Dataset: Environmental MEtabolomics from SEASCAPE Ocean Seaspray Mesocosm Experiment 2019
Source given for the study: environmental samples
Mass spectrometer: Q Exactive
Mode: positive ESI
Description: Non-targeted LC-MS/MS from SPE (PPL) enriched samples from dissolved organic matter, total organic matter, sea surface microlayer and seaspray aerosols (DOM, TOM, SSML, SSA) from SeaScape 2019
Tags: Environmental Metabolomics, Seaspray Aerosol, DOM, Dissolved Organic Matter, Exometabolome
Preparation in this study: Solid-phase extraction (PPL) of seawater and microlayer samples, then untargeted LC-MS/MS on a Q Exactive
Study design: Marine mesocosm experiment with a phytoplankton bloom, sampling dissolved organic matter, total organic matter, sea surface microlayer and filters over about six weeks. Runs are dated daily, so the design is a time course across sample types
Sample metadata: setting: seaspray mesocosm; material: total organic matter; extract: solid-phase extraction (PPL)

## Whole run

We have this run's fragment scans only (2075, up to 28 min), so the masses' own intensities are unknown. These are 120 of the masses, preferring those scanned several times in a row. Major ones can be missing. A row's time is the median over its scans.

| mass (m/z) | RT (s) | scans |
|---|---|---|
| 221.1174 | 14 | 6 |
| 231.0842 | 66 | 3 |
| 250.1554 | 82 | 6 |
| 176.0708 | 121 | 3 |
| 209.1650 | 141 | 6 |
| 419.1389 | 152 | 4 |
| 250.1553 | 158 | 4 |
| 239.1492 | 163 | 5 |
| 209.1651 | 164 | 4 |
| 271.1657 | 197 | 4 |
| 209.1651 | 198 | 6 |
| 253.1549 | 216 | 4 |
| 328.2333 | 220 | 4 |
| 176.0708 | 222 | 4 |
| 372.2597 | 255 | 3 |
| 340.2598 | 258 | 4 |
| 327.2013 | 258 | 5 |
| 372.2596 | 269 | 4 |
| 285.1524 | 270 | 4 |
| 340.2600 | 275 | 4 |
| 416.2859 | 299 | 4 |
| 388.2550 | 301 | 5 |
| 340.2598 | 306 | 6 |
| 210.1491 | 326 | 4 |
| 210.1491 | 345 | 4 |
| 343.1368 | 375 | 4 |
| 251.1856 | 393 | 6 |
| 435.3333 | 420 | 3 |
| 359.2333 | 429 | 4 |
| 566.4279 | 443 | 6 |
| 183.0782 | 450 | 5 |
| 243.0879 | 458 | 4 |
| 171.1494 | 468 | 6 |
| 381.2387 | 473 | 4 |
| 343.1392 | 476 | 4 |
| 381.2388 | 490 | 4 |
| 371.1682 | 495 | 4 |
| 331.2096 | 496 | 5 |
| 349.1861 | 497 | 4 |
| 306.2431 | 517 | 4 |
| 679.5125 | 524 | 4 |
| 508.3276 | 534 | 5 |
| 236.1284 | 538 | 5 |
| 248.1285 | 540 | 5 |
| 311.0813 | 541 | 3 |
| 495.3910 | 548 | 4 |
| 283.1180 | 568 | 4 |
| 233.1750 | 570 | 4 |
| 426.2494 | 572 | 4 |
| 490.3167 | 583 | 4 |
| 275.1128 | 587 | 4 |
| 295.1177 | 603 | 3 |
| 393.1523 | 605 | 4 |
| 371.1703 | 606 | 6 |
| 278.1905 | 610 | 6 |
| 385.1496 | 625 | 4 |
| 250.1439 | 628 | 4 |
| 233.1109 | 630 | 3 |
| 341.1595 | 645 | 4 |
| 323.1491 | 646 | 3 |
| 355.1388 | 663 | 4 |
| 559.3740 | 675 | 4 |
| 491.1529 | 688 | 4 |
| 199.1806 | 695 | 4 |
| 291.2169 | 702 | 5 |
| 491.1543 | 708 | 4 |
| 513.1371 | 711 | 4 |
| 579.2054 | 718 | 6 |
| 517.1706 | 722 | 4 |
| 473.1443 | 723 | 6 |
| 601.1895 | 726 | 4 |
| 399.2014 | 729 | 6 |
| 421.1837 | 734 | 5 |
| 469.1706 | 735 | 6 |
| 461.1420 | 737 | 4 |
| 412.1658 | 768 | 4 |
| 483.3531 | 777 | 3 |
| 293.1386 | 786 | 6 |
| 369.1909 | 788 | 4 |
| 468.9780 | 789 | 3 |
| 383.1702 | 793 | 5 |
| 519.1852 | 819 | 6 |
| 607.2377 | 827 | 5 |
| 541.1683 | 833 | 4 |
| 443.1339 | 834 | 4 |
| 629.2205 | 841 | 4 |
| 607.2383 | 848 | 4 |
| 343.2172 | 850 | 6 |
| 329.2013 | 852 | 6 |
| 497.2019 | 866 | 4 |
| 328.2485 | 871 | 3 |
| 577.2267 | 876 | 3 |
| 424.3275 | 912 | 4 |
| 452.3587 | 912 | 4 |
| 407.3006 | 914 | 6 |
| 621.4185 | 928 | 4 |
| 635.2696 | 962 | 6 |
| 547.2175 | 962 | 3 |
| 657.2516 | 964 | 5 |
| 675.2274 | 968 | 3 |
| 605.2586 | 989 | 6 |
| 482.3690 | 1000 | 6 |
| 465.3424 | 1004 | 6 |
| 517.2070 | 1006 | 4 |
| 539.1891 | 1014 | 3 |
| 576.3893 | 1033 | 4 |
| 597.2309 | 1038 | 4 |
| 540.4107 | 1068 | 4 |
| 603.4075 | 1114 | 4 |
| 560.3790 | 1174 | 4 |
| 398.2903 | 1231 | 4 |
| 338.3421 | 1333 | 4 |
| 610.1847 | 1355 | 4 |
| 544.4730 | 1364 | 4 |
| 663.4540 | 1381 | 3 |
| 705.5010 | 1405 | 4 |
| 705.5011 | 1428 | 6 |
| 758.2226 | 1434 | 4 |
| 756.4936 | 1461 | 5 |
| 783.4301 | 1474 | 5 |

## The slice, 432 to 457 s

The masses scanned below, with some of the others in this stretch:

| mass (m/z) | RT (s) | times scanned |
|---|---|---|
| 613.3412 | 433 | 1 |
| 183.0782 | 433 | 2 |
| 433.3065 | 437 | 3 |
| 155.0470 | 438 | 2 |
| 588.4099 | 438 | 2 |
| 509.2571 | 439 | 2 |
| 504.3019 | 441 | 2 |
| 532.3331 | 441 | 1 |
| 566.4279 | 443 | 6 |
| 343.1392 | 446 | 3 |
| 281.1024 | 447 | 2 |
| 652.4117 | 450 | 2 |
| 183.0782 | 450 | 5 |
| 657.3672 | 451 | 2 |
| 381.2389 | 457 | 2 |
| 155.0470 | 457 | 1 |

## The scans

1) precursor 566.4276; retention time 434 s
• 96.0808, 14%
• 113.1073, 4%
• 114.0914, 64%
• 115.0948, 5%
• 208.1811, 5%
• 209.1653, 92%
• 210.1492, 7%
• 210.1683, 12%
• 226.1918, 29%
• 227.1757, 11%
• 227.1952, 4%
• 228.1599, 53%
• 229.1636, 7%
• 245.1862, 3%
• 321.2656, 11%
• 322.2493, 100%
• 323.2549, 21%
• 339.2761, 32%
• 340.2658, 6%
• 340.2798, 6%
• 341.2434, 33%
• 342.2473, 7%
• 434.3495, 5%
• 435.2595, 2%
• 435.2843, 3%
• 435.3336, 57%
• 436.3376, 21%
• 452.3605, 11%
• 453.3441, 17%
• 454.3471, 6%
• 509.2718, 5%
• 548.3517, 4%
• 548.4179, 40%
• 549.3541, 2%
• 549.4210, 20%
Ion formula probably C30H56N5O5+. (p = 0.64).
Possible structures for C30H55N5O5 [M+H]+ (probability):
  0.11 O=C1CCCCCNC(=O)CCCCCNC(=O)CCCCCNC(=O)CCCCCNC(=O)CCCCCN1
  0.07 N#CCCCCCNC(=O)CCCCCNC(=O)CCCCCNC(=O)CCCCCNC(=O)CCCCCO (in silico)
  0.82 none of these
Peak assignments:
  96.0808: C6H10N+
  113.1073: C6H13N2+
  114.0914: C6H12NO+
  208.1811: C12H22N3+
  209.1653: C12H21N2O+
  210.1492: C12H20NO2+
  226.1918: C12H24N3O+
  227.1757: C12H23N2O2+
  228.1599: C12H22NO3+
  321.2656: C18H33N4O+
  322.2493: C18H32N3O2+
  339.2761: C18H35N4O2+
  341.2434: C18H33N2O4+
  434.3495: C24H44N5O2+
  435.3336: C24H43N4O3+
  452.3605: C24H46N5O3+
  453.3441: C24H45N4O4+
  548.4179: C30H54N5O4+ (H2O lost)

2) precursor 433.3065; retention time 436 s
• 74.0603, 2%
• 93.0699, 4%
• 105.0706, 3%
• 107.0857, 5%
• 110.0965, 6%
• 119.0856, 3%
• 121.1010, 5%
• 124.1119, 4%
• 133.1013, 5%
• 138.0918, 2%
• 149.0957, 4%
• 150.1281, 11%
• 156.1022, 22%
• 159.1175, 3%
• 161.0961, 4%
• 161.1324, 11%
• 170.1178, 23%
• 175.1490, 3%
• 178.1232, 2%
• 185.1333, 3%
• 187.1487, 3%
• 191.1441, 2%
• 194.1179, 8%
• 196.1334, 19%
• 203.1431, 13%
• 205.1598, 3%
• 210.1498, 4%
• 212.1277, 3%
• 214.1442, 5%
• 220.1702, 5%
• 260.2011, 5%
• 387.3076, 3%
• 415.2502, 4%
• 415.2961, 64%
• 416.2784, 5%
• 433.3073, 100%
Ion formula C25H41N2O4+; adduct and structure open. (p = 0.99).
Peak assignments:
  93.0699: C7H9+
  105.0706: C8H9+
  107.0857: C8H11+
  110.0965: C7H12N+
  119.0856: C9H11+
  121.1010: C9H13+
  124.1119: C8H14N+
  133.1013: C10H13+
  149.0957: C10H13O+
  150.1281: C10H16N+
  156.1022: C8H14NO2+
  161.0961: C11H13O+
  161.1324: C12H17+
  170.1178: C9H16NO2+
  175.1490: C13H19+
  185.1333: C14H17+
  187.1487: C14H19+
  194.1179: C11H16NO2+
  196.1334: C11H18NO2+
  203.1431: C14H19O+
  210.1498: C12H20NO2+
  212.1277: C11H18NO3+
  214.1442: C11H20NO3+
  220.1702: C14H22NO+
  260.2011: C17H26NO+
  415.2961: C25H39N2O3+ (H2O lost)
  416.2784: C25H38NO4+ (NH3 lost)
  433.3073: precursor

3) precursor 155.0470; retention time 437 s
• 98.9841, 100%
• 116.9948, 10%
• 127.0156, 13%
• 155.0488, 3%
Ion formula C4H12O4P+; adduct and structure open. (p = 1.00). Class: Organic phosphoric acids and derivatives. Possibly formed in the source.
Peak assignments:
  98.9841: H4O4P+ (C4H8 lost)
  127.0156: C2H8O4P+ (C2H4 lost)

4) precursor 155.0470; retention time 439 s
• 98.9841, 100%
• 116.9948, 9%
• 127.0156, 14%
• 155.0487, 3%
Ion formula C4H12O4P+; adduct and structure open. (p = 1.00). Class: Organic phosphoric acids and derivatives. Possibly formed in the source.
Peak assignments:
  98.9841: H4O4P+ (C4H8 lost)
  127.0156: C2H8O4P+ (C2H4 lost)

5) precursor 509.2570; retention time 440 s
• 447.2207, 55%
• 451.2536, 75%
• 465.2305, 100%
[M+Na]+ of C21H42O12, probably COC(=O)COCCOCCOCCOCCOCCOCCOCCOCCOCCO. (p = 0.74). Class: Carboxylic acids and derivatives. Another ion of the same compound would help confirm this.
Peak assignments:
  447.2207: C19H36NaO10+ (C2H6O2 lost)
  451.2536: C21H39O10+
  465.2305: C19H38NaO11+ (C2H4O lost)

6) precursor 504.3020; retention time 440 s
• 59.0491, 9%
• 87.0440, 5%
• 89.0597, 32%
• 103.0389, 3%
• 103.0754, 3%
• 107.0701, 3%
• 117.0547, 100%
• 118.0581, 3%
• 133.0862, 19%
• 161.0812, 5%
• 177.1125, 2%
Appears at about the same time as scan 5, and the two masses fit one molecule, C21H42O12, as [M+Na]+ there and [M+NH4]+ here. [M+NH4]+ of C21H42O12, probably COC(=O)COCCOCCOCCOCCOCCOCCOCCOCCOCCO. (p = 0.79). Class: Carboxylic acids and derivatives.
Possible structures for C21H42O12 [M+NH4]+ (probability):
  0.79 COC(=O)COCCOCCOCCOCCOCCOCCOCCOCCOCCO
  0.21 none of these
Peak assignments:
  59.0491: C3H7O+
  87.0440: C4H7O2+
  89.0597: C4H9O2+ (piece *CCOCCO)
  117.0547: C5H9O3+
  133.0862: C6H13O3+ (piece *CCOCCOCCO)
  161.0812: C7H13O4+

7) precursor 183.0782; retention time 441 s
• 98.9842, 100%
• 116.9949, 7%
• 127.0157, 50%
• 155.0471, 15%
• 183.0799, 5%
Best structure, with high confidence: Triethyl phosphate, CCOP(=O)(OCC)OCC (C6H15O4P, [M+H]+). (p = 0.98). Class: Organic phosphoric acids and derivatives.
Possible structures for C6H15O4P [M+H]+ (probability):
  0.98 Triethyl phosphate, CCOP(=O)(OCC)OCC
  0.02 none of these
Peak assignments:
  98.9842: H4O4P+ (C6H12 lost)
  127.0157: C2H8O4P+ (C4H8 lost)
  155.0471: C4H12O4P+ (C2H4 lost)
  183.0799: precursor

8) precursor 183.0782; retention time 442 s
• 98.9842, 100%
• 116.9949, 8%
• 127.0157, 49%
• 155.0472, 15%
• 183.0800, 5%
Best structure, with high confidence: Triethyl phosphate, CCOP(=O)(OCC)OCC (C6H15O4P, [M+H]+). (p = 0.98). Class: Organic phosphoric acids and derivatives.
Possible structures for C6H15O4P [M+H]+ (probability):
  0.98 Triethyl phosphate, CCOP(=O)(OCC)OCC
  0.02 none of these
Peak assignments:
  98.9842: H4O4P+ (C6H12 lost)
  127.0157: C2H8O4P+ (C4H8 lost)
  155.0472: C4H12O4P+ (C2H4 lost)
  183.0800: precursor

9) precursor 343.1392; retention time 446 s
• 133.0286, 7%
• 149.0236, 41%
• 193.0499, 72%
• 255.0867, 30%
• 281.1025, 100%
Ion C16H23O8+, likely [M+H]+ of C16H22O8; structure open. (p = 1.00). Class: Benzene and substituted derivatives.
Possible structures for C16H22O8 [M+H]+ (probability):
  0.11 bis[2-(2-hydroxyethoxy)ethyl] benzene-1,3-dicarboxylate, O=C(OCCOCCO)c1cccc(C(=O)OCCOCCO)c1
  0.10 bis[2-(2-hydroxyethoxy)ethyl] benzene-1,4-dicarboxylate, O=C(OCCOCCO)c1ccc(C(=O)OCCOCCO)cc1
  0.79 none of these
Peak assignments:
  133.0286: C8H5O2+
  149.0236: C8H5O3+
  193.0499: C10H9O4+
  255.0867: C12H15O6+ (C4H8O2 lost)
  281.1025: C14H17O6+ (C2H6O2 lost)

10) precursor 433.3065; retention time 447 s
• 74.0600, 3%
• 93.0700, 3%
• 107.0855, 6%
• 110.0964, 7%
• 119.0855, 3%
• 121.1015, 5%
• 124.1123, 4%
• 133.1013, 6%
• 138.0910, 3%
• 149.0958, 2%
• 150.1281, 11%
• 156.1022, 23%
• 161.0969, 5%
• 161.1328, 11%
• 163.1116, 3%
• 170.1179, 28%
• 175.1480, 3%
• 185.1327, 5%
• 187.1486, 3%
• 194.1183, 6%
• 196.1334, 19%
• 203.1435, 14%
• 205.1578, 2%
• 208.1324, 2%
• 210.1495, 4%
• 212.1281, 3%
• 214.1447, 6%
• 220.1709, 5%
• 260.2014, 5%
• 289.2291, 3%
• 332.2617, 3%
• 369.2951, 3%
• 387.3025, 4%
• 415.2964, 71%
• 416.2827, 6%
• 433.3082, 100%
Ion formula C25H41N2O4+; adduct and structure open. (p = 0.99).
Peak assignments:
  74.0600: C3H8NO+
  93.0700: C7H9+
  107.0855: C8H11+
  110.0964: C7H12N+
  119.0855: C9H11+
  121.1015: C9H13+
  124.1123: C8H14N+
  133.1013: C10H13+
  150.1281: C10H16N+
  156.1022: C8H14NO2+
  161.0969: C11H13O+
  161.1328: C12H17+
  170.1179: C9H16NO2+
  175.1480: C13H19+
  185.1327: C14H17+
  187.1486: C14H19+
  194.1183: C11H16NO2+
  196.1334: C11H18NO2+
  203.1435: C14H19O+
  210.1495: C12H20NO2+
  212.1281: C11H18NO3+
  214.1447: C11H20NO3+
  260.2014: C17H26NO+
  415.2964: C25H39N2O3+ (H2O lost)
  433.3082: precursor

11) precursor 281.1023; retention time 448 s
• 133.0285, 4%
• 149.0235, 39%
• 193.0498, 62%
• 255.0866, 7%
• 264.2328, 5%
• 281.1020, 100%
Ion formula probably C14H17O6+. (p = 0.64).
Peak assignments:
  133.0285: C8H5O2+
  149.0235: C8H5O3+
  193.0498: C10H9O4+ (C4H8O2 lost)
  255.0866: C12H15O6+ (C2H2 lost)
  281.1020: precursor

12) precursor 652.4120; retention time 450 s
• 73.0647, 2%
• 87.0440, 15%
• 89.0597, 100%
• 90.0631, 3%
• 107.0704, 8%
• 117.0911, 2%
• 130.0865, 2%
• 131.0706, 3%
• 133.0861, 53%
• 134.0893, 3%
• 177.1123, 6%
C28H58O15, [M+NH4]+: HO-PEG14-OH or an isomer (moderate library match). C(COCCOCCOCCOCCO)OCCOCCOCCOCCOCCOCCOCCOCCOCCO.
Peak assignments:
  73.0647: C4H9O+
  87.0440: C4H7O2+
  89.0597: C4H9O2+
  117.0911: C6H13O2+
  131.0706: C6H11O3+
  133.0861: C6H13O3+
  177.1123: C8H17O4+

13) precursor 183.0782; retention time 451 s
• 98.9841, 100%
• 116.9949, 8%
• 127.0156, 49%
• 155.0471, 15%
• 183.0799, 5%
Best structure, with high confidence: Triethyl phosphate, CCOP(=O)(OCC)OCC (C6H15O4P, [M+H]+). (p = 0.98). Class: Organic phosphoric acids and derivatives.
Possible structures for C6H15O4P [M+H]+ (probability):
  0.98 Triethyl phosphate, CCOP(=O)(OCC)OCC
  0.02 none of these
Peak assignments:
  98.9841: H4O4P+ (C6H12 lost)
  127.0156: C2H8O4P+ (C4H8 lost)
  155.0471: C4H12O4P+ (C2H4 lost)
  183.0799: precursor

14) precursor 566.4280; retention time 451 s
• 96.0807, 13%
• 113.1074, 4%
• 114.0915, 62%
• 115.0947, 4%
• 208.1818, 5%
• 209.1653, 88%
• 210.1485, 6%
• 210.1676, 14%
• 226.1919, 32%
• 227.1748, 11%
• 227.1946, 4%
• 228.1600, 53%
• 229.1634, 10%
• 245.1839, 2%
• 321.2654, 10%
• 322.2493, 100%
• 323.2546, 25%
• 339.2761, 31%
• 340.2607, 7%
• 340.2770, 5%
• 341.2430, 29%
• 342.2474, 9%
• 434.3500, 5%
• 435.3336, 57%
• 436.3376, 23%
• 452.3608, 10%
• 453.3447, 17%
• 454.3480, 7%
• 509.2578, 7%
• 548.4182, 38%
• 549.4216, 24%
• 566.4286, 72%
Ion formula probably C30H56N5O5+. (p = 0.64).
Possible structures for C30H55N5O5 [M+H]+ (probability):
  0.11 O=C1CCCCCNC(=O)CCCCCNC(=O)CCCCCNC(=O)CCCCCNC(=O)CCCCCN1
  0.07 N#CCCCCCNC(=O)CCCCCNC(=O)CCCCCNC(=O)CCCCCNC(=O)CCCCCO (in silico)
  0.82 none of these
Peak assignments:
  96.0807: C6H10N+
  113.1074: C6H13N2+
  114.0915: C6H12NO+
  209.1653: C12H21N2O+
  210.1485: C12H20NO2+
  226.1919: C12H24N3O+
  227.1748: C12H23N2O2+
  228.1600: C12H22NO3+
  321.2654: C18H33N4O+
  322.2493: C18H32N3O2+
  339.2761: C18H35N4O2+
  341.2430: C18H33N2O4+
  434.3500: C24H44N5O2+
  435.3336: C24H43N4O3+
  453.3447: C24H45N4O4+
  548.4182: C30H54N5O4+ (H2O lost)
  566.4286: precursor

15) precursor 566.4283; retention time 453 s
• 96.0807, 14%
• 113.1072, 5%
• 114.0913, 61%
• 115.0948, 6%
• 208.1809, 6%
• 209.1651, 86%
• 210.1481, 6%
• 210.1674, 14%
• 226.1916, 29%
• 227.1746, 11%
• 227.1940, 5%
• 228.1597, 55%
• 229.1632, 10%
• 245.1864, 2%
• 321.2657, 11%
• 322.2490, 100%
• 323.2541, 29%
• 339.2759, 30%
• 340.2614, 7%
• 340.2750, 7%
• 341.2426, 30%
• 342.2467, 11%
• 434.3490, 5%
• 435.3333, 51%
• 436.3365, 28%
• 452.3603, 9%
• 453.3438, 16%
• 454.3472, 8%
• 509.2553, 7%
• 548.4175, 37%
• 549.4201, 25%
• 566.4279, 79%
Ion formula probably C30H56N5O5+. (p = 0.64).
Possible structures for C30H55N5O5 [M+H]+ (probability):
  0.11 O=C1CCCCCNC(=O)CCCCCNC(=O)CCCCCNC(=O)CCCCCNC(=O)CCCCCN1
  0.07 N#CCCCCCNC(=O)CCCCCNC(=O)CCCCCNC(=O)CCCCCNC(=O)CCCCCO (in silico)
  0.82 none of these
Peak assignments:
  96.0807: C6H10N+
  113.1072: C6H13N2+
  114.0913: C6H12NO+
  208.1809: C12H22N3+
  209.1651: C12H21N2O+
  210.1481: C12H20NO2+
  226.1916: C12H24N3O+
  227.1746: C12H23N2O2+
  228.1597: C12H22NO3+
  321.2657: C18H33N4O+
  322.2490: C18H32N3O2+
  339.2759: C18H35N4O2+
  341.2426: C18H33N2O4+
  434.3490: C24H44N5O2+
  435.3333: C24H43N4O3+
  452.3603: C24H46N5O3+
  453.3438: C24H45N4O4+
  548.4175: C30H54N5O4+ (H2O lost)
  566.4279: precursor

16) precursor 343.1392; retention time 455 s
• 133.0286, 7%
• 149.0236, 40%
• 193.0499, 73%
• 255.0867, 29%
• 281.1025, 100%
Ion C16H23O8+, likely [M+H]+ of C16H22O8; structure open. (p = 1.00). Class: Benzene and substituted derivatives.
Possible structures for C16H22O8 [M+H]+ (probability):
  0.11 bis[2-(2-hydroxyethoxy)ethyl] benzene-1,3-dicarboxylate, O=C(OCCOCCO)c1cccc(C(=O)OCCOCCO)c1
  0.10 bis[2-(2-hydroxyethoxy)ethyl] benzene-1,4-dicarboxylate, O=C(OCCOCCO)c1ccc(C(=O)OCCOCCO)cc1
  0.79 none of these
Peak assignments:
  133.0286: C8H5O2+
  149.0236: C8H5O3+
  193.0499: C10H9O4+
  255.0867: C12H15O6+ (C4H8O2 lost)
  281.1025: C14H17O6+ (C2H6O2 lost)

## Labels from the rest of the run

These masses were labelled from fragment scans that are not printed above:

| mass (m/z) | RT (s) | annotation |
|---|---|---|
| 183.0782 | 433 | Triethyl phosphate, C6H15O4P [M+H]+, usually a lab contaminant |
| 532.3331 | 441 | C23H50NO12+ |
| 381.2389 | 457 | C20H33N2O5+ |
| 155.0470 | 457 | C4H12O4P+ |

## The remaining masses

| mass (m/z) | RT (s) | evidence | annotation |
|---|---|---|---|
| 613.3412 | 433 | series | likely an ethoxylated polymer, in a series 44.026 Da apart in neutral mass |
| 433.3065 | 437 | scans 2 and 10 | C25H41N2O4+ |
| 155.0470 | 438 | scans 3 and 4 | C4H12O4P+ |
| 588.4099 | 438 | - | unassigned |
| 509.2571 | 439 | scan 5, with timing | probably [M+Na]+ of the molecule that gives 504.3019 (likely COC(=O)COCCOCCOCCOCCOCCOCCOCCOCCOCCO), usually a lab contaminant |
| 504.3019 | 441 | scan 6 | likely COC(=O)COCCOCCOCCOCCOCCOCCOCCOCCOCCO, C21H42O12 [M+NH4]+, usually a lab contaminant |
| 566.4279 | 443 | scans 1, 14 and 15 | tentatively C30H56N5O5+ |
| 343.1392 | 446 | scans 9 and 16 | probably C16H22O8 [M+H]+ |
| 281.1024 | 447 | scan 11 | tentatively C14H17O6+ |
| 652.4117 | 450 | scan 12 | tentatively HO-PEG14-OH or an isomer, C28H58O15 [M+NH4]+, usually a lab contaminant |
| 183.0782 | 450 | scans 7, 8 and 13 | Triethyl phosphate, C6H15O4P [M+H]+, usually a lab contaminant |
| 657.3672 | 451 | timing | probably [M+Na]+ of the molecule that gives 652.4117 (tentatively HO-PEG14-OH or an isomer), usually a lab contaminant |

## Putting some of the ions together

- At 441 s, 2 masses probably come from one molecule, likely COC(=O)COCCOCCOCCOCCOCCOCCOCCOCCOCCO (C21H42O12), usually a lab contaminant: 504.3019 [M+NH4]+ and 509.2571 [M+Na]+.
- At 450 s, 2 masses probably come from one molecule, tentatively HO-PEG14-OH or an isomer (C28H58O15), usually a lab contaminant: 652.4117 [M+NH4]+ and 657.3672 [M+Na]+.